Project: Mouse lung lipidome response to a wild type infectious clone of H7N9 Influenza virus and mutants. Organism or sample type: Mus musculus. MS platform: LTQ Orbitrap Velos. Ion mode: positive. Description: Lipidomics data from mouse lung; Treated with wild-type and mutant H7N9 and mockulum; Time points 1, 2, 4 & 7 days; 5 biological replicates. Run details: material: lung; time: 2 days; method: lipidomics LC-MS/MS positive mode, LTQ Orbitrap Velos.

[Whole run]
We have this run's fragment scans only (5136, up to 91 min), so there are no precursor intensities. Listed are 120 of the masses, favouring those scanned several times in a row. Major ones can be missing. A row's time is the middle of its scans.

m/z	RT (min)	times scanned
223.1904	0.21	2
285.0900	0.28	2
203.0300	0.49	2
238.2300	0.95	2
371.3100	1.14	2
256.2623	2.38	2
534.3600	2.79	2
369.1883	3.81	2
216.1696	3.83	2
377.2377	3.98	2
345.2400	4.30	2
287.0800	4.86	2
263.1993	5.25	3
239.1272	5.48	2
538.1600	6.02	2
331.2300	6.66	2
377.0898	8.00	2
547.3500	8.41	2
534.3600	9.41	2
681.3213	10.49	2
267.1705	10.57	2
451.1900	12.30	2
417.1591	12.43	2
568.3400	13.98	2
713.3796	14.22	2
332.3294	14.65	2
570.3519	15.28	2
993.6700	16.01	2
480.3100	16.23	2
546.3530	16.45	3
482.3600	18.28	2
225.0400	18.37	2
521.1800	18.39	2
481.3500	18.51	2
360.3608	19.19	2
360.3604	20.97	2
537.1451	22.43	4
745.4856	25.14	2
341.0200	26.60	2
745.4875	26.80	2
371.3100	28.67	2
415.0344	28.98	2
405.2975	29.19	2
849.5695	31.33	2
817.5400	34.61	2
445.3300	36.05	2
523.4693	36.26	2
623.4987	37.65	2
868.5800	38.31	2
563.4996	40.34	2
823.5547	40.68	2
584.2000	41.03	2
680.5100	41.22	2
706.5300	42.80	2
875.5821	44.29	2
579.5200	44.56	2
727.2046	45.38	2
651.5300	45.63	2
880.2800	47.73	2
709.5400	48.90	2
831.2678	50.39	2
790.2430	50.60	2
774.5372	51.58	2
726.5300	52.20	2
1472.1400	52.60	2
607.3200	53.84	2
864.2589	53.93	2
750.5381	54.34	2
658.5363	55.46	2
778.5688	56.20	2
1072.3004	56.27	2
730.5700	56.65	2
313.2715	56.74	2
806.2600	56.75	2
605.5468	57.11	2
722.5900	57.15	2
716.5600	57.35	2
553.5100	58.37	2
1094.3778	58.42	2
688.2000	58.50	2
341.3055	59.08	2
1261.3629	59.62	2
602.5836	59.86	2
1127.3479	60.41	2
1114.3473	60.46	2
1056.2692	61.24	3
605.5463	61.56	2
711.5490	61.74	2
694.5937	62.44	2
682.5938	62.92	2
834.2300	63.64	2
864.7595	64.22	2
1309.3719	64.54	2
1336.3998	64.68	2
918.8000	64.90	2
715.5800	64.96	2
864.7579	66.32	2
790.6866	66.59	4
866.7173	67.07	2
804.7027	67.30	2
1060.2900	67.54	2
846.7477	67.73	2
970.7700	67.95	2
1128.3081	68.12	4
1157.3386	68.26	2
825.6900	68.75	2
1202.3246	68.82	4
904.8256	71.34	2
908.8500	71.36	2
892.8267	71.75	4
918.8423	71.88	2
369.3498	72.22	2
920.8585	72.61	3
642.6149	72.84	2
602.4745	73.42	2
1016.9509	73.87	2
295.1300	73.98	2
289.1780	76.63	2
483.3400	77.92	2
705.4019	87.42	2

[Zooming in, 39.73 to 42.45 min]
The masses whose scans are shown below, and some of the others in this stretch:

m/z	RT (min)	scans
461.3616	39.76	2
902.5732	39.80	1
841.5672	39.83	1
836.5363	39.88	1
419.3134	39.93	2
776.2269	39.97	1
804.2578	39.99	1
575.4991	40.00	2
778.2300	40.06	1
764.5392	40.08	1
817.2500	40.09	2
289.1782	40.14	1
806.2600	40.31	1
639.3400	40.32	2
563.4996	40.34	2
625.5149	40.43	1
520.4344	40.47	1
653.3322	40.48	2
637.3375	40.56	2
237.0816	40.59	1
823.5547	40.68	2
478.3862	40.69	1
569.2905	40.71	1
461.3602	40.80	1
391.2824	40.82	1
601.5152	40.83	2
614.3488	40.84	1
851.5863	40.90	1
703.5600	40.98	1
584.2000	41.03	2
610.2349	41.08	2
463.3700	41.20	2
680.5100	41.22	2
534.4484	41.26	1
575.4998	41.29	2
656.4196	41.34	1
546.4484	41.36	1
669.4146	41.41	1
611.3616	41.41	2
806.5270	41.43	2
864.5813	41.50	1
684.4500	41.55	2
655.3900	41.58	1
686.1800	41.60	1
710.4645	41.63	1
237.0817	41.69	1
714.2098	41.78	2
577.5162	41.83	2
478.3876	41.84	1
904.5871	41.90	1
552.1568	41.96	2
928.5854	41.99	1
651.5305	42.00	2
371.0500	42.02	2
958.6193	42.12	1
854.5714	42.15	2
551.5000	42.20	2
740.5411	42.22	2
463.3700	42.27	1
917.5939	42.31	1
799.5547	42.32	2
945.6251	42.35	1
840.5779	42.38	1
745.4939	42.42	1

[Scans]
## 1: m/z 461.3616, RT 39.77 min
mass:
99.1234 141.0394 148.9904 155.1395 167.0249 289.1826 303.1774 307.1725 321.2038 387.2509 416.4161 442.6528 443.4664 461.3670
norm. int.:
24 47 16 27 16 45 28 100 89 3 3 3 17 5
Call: Ion formula probably C29H49O4+. A better scan would help confirm this. Much of the strong signal is not assigned to this ion.

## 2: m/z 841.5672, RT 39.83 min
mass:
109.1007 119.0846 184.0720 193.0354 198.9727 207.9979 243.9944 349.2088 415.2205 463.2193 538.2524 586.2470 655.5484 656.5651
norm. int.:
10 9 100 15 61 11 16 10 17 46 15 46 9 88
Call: Small ions: 119.0846 C9H11+, 109.1007 C8H13+. No confident formula. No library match.

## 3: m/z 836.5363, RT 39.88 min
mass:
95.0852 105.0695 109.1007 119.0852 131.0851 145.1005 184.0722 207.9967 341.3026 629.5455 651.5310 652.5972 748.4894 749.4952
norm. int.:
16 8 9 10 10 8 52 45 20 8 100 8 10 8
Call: [M+H]+ of PS 40:6, C46H78NO10P. Estimated probability 0.97.
Annotated peaks: 748.4894 = C42H71NO8P+ loss of C4H8O2; 652.5972 = C44H78NO2+; 629.5455 = C41H73O4+; 341.3026 = C21H41O3+; 184.0722 = C5H15NO4P+; 145.1005 = C11H13+; 131.0851 = C10H11+; 119.0852 = C9H11+; 109.1007 = C8H13+; 105.0695 = C8H9+; 95.0852 = C7H11+

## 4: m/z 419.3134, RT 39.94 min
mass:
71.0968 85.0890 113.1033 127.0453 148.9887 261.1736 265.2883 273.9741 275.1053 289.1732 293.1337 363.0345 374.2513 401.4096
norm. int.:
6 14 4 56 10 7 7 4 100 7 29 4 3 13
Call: Ion formula C26H43O4+; adduct and structure open. A better scan would help confirm this. Much of the strong signal is not assigned to this ion.

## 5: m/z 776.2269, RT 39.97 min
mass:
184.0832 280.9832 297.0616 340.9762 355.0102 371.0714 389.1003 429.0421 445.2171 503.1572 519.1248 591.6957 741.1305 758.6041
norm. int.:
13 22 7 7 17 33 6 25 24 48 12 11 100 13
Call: Likely siloxane background ion. A better scan would help confirm this. Estimated probability 0.93.

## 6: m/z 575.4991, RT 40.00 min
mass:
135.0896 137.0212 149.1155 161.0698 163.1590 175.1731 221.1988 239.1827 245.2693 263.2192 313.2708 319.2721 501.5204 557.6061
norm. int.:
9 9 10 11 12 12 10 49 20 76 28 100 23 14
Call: Ion formula C37H67O4+; adduct and structure open. A better scan would help confirm this.

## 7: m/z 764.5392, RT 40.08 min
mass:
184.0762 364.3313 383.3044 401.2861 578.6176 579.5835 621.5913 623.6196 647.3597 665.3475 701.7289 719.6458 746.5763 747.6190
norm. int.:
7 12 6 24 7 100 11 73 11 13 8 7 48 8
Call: Likely the lipid PS 34:0 (C40H78NO10P, [M+H]+).

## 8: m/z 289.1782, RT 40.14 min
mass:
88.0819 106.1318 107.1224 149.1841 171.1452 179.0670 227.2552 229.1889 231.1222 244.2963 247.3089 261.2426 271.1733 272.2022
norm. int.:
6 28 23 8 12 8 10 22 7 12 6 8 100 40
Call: Ion formula probably C18H25O3+. Much of the strong signal is not assigned to this ion.

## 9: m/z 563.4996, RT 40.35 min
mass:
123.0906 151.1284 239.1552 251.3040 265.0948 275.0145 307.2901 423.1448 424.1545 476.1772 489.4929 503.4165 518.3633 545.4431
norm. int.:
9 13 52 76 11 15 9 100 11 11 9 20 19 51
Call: Ion formula C36H67O4+; adduct and structure open. A better scan would help confirm this. Much of the strong signal is not assigned to this ion.

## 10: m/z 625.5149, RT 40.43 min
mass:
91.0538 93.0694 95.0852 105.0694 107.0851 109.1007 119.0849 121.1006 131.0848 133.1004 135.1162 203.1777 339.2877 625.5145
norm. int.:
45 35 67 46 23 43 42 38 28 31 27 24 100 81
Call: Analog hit: DG 36:6 | [M+H-H2O]+ | delta +30.0470 | +C2H6. Ion formula C41H69O4+. The scaffold is a hypothesis.
Annotated peaks: 625.5145 = C41H69O4+ (precursor); 203.1777 = C15H23+; 135.1162 = C10H15+; 133.1004 = C10H13+; 131.0848 = C10H11+; 121.1006 = C9H13+; 119.0849 = C9H11+; 109.1007 = C8H13+; 107.0851 = C8H11+; 105.0694 = C8H9+; 95.0852 = C7H11+; 93.0694 = C7H9+; 91.0538 = C7H7+

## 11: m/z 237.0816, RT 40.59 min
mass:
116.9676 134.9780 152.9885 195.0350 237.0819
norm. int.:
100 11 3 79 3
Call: Likely inorganic or metal-containing ion. Estimated probability 0.93.

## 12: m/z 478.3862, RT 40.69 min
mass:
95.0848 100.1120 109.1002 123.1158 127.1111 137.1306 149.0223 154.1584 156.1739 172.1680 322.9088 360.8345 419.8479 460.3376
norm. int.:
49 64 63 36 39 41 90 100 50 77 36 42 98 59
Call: Ion formula probably C29H52NO4+. A better scan would help confirm this. Estimated probability 0.74.
Annotated peaks: 172.1680 = C10H22NO+; 156.1739 = C10H22N+; 154.1584 = C10H20N+; 149.0223 = C8H5O3+; 127.1111 = C8H15O+; 123.1158 = C9H15+; 109.1002 = C8H13+; 100.1120 = C6H14N+; 95.0848 = C7H11+

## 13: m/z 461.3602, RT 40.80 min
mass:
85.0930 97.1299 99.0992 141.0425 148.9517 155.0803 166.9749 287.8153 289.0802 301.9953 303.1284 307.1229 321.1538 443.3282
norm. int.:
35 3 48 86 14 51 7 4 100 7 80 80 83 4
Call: Ion formula probably C29H49O4+. This ion alone may not settle the call. Much of the strong signal is not assigned to this ion.

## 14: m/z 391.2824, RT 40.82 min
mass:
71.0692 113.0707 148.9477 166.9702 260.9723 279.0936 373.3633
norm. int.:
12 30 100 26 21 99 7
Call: Ion formula probably C24H39O4+. A better scan would help confirm this. Much of the strong signal is not assigned to this ion.

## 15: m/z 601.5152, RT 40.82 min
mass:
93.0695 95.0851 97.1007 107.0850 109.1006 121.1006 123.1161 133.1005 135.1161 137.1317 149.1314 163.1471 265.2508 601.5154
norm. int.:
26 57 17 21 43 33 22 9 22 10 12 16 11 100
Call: Ion C39H69O4+, likely [M+H-H2O]+ of C39H70O5; structure open. Estimated probability 0.96. Likely class: Glycerolipids.
Annotated peaks: 601.5154 = C39H69O4+ (precursor); 265.2508 = C18H33O+; 163.1471 = C12H19+; 149.1314 = C11H17+; 137.1317 = C10H17+; 135.1161 = C10H15+; 133.1005 = C10H13+; 123.1161 = C9H15+; 121.1006 = C9H13+; 109.1006 = C8H13+; 107.0850 = C8H11+; 97.1007 = C7H13+; 95.0851 = C7H11+; 93.0695 = C7H9+

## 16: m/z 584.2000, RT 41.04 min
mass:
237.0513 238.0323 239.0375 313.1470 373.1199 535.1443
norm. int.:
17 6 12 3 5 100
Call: Formula C25H26FN9O7 ([M+H]+), rings plus double bonds: 17. No structure assigned.
Annotated peaks: 535.1443 = C24H20FN8O6+

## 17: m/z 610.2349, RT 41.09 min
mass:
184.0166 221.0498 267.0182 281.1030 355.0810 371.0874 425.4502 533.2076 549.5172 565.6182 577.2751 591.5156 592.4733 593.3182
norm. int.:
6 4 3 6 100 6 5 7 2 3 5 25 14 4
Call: Likely siloxane background ion. A better scan would help confirm this. Estimated probability 0.93.

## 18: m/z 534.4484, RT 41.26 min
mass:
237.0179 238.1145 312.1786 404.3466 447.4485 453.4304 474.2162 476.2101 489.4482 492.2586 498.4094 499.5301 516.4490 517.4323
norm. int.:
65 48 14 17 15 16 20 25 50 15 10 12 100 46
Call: Ion formula probably C33H60NO4+. Much of the strong signal is not assigned to this ion.

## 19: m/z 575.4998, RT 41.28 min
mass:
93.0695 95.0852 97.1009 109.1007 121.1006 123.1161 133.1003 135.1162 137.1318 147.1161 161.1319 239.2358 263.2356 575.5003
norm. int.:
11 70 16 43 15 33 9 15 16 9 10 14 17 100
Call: Ion formula C37H67O4+; adduct and structure open. Estimated probability 0.99. Likely class: Glycerolipids.
Annotated peaks: 575.5003 = C37H67O4+ (precursor); 263.2356 = C18H31O+; 239.2358 = C16H31O+; 161.1319 = C12H17+; 147.1161 = C11H15+; 137.1318 = C10H17+; 135.1162 = C10H15+; 133.1003 = C10H13+; 123.1161 = C9H15+; 121.1006 = C9H13+; 109.1007 = C8H13+; 97.1009 = C7H13+; 95.0852 = C7H11+; 93.0695 = C7H9+

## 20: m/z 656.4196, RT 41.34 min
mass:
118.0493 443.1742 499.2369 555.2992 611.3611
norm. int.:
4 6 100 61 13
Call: Precursor loses C2H7N to 611.3611. Tentative formulas, best first: C31H62NO13+ 0.24. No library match.

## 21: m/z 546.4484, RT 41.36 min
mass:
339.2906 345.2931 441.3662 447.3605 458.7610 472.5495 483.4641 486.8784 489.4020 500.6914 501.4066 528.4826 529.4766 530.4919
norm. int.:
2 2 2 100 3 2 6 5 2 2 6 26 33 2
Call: Ion formula probably C34H60NO4+. Estimated probability 0.56.
Annotated peaks: 447.3605 = C32H47O+

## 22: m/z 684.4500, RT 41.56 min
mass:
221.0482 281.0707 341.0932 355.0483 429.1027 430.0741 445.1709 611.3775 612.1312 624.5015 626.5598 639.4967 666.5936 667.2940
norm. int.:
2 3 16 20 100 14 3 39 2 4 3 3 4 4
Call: Likely siloxane background ion. A better scan would help confirm this. Estimated probability 0.93.

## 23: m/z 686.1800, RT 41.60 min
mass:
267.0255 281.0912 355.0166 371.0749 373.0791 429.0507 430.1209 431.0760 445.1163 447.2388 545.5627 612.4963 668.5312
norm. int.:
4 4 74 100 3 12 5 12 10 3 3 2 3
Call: Likely siloxane background ion. A better scan would help confirm this. Estimated probability 0.86.

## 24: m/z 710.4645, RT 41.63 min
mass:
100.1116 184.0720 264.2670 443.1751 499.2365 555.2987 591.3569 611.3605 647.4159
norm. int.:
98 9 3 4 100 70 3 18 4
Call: Tentative formulas, best first: C35H68NO13+ 0.57. Assuming C35H68NO13+: peaks explained: 611.3605 C29H55O13+, 555.2987 C25H47O13+, 499.2365 C21H39O13+. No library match.

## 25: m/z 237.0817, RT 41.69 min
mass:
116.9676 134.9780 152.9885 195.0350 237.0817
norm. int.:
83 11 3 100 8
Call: Likely inorganic or metal-containing ion. Estimated probability 0.93.

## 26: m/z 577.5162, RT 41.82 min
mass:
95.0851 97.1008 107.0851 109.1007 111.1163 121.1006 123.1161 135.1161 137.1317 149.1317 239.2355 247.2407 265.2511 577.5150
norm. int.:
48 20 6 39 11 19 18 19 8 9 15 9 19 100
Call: Ion formula C37H69O4+; adduct and structure open. Estimated probability 1.00.
Annotated peaks: 577.5150 = C37H69O4+ (precursor); 265.2511 = C18H33O+; 247.2407 = C18H31+; 239.2355 = C16H31O+; 149.1317 = C11H17+; 137.1317 = C10H17+; 135.1161 = C10H15+; 123.1161 = C9H15+; 121.1006 = C9H13+; 111.1163 = C8H15+; 109.1007 = C8H13+; 107.0851 = C8H11+; 97.1008 = C7H13+; 95.0851 = C7H11+

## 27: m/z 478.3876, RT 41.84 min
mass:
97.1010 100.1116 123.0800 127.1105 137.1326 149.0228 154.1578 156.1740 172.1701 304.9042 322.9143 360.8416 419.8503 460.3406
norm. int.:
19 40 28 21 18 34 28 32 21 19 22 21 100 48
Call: Ion formula probably C29H52NO4+. A better scan would help confirm this.

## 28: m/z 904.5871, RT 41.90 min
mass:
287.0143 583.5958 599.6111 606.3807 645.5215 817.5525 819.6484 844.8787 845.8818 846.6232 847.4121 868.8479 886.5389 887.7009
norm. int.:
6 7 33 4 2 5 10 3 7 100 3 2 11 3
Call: Ion formula probably C47H87NO13P+. A better scan would help confirm this. Much of the strong signal is not assigned to this ion.

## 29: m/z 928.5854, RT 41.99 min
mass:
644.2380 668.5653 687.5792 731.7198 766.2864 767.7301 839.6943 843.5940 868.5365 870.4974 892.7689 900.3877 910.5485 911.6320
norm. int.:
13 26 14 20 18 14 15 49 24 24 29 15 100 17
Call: Ion formula probably C49H87NO13P+.

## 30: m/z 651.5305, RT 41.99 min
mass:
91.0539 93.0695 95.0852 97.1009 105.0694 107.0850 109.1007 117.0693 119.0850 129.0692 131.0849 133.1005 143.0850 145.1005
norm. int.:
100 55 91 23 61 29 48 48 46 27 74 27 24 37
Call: Ion C43H71O4+, likely [M+H-H2O]+ of C43H72O5; structure open. Estimated probability 0.94. Likely class: Glycerolipids.
Annotated peaks: 145.1005 = C11H13+; 143.0850 = C11H11+; 133.1005 = C10H13+; 131.0849 = C10H11+; 129.0692 = C10H9+; 119.0850 = C9H11+; 117.0693 = C9H9+; 109.1007 = C8H13+; 107.0850 = C8H11+; 105.0694 = C8H9+; 97.1009 = C7H13+; 95.0852 = C7H11+; 93.0695 = C7H9+; 91.0539 = C7H7+

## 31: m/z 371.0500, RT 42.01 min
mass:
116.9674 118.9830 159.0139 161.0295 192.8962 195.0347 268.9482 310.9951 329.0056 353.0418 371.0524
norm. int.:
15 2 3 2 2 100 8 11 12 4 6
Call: Tentative formulas, best first: C15H16FN2O4S2+ 0.36. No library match.

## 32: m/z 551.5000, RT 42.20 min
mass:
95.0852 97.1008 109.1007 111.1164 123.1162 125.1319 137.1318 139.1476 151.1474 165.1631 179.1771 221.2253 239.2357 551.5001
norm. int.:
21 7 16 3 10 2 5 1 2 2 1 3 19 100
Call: Ion formula C35H67O4+; adduct and structure open. Estimated probability 1.00. Likely class: Glycerolipids.
Annotated peaks: 551.5001 = C35H67O4+ (precursor); 239.2357 = C16H31O+; 221.2253 = C16H29+; 165.1631 = C12H21+; 151.1474 = C11H19+; 137.1318 = C10H17+; 125.1319 = C9H17+; 123.1162 = C9H15+; 111.1164 = C8H15+; 109.1007 = C8H13+; 97.1008 = C7H13+; 95.0852 = C7H11+

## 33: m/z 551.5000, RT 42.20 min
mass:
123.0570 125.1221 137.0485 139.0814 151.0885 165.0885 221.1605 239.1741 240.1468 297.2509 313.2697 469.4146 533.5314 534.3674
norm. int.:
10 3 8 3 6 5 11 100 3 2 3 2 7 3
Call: Ion formula C35H67O4+; adduct and structure open. A better scan would help confirm this.

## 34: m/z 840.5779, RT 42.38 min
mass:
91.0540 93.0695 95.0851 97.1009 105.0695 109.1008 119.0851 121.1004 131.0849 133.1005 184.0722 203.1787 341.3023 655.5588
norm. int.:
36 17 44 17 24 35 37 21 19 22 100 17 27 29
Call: Small ions: 133.1005 C10H13+, 131.0849 C10H11+, 121.1004 C9H13+, 119.0851 C9H11+, 109.1008 C8H13+, 105.0695 C8H9+, 97.1009 C7H13+, 95.0851 C7H11+, 93.0695 C7H9+, 91.0540 C7H7+. Possible markers: 91.0540 (benzyl or tropylium). No confident formula. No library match.

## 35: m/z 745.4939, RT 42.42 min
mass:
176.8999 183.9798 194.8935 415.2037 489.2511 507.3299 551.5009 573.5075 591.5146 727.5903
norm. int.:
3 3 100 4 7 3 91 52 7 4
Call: Ion formula probably C38H75NaO10P+. Estimated probability 0.71. Likely class: Glycerophospholipids.
Annotated peaks: 591.5146 = C34H71O7+; 573.5075 = C34H69O6+; 551.5009 = C35H67O4+

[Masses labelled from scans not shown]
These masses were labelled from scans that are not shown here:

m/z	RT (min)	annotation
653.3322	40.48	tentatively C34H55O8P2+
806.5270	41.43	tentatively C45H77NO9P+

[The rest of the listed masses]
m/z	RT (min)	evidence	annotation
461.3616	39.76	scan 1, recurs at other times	tentatively C29H49O4+ (the spectrum may be mixed) (perhaps background, or a peak's tail)
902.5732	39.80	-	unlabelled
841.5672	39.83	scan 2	unlabelled
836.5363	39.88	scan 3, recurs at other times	PS 40:6, C46H78NO10P [M+H]+ (perhaps background, or a peak's tail)
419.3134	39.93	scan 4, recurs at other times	probably C26H43O4+ (the spectrum may be mixed) (perhaps background, or a peak's tail)
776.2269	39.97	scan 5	probably a siloxane background ion
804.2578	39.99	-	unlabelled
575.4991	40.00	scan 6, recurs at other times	probably C37H67O4+ (perhaps background, or a peak's tail)
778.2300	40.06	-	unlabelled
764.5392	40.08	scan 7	likely PS 34:0, C40H78NO10P [M+H]+
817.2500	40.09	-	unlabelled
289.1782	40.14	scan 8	tentatively C18H25O3+ (the spectrum may be mixed)
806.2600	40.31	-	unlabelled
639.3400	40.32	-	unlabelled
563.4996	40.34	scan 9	probably C36H67O4+ (the spectrum may be mixed)
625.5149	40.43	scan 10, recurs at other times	C41H69O4+ (perhaps background, or a peak's tail)
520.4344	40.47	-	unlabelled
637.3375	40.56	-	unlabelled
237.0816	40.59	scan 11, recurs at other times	probably an inorganic or metal-containing ion (perhaps background, or a peak's tail)
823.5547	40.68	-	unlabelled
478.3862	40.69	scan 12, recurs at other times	tentatively C29H52NO4+ (perhaps background, or a peak's tail)
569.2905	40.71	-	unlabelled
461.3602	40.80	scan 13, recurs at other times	tentatively C29H49O4+ (the spectrum may be mixed) (perhaps background, or a peak's tail)
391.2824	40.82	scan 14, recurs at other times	tentatively C24H39O4+ (the spectrum may be mixed) (perhaps background, or a peak's tail)
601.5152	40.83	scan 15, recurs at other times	probably C39H70O5 [M+H-H2O]+ (perhaps background, or a peak's tail)
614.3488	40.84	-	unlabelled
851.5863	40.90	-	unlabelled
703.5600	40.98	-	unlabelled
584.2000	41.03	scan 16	probably C25H26FN9O7 [M+H]+
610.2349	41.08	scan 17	probably a siloxane background ion
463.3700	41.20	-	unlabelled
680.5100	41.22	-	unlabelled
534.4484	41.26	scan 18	tentatively C33H60NO4+ (the spectrum may be mixed)
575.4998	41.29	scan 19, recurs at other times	C37H67O4+ (perhaps background, or a peak's tail)
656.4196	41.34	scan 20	unlabelled
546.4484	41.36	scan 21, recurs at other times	tentatively C34H60NO4+ (perhaps background, or a peak's tail)
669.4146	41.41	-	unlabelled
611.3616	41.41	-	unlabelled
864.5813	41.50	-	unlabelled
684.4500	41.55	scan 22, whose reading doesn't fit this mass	unlabelled
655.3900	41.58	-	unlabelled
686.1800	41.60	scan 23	probably a siloxane background ion
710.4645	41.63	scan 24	unlabelled
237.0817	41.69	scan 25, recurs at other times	probably an inorganic or metal-containing ion (perhaps background, or a peak's tail)
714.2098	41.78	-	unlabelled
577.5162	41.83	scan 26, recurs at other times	C37H69O4+ (perhaps background, or a peak's tail)
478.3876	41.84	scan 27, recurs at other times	tentatively C29H52NO4+ (perhaps background, or a peak's tail)
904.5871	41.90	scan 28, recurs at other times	tentatively C47H87NO13P+ (the spectrum may be mixed) (perhaps background, or a peak's tail)
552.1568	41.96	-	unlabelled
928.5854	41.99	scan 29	tentatively C49H87NO13P+
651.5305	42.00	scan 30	probably C43H72O5 [M+H-H2O]+
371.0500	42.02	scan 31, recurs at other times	unlabelled (perhaps background, or a peak's tail)
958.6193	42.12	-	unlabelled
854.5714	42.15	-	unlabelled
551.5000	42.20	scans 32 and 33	C35H67O4+
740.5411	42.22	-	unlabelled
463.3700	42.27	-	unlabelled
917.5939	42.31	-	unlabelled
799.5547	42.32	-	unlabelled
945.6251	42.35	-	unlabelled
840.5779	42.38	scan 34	unlabelled
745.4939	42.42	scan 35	tentatively C38H75NaO10P+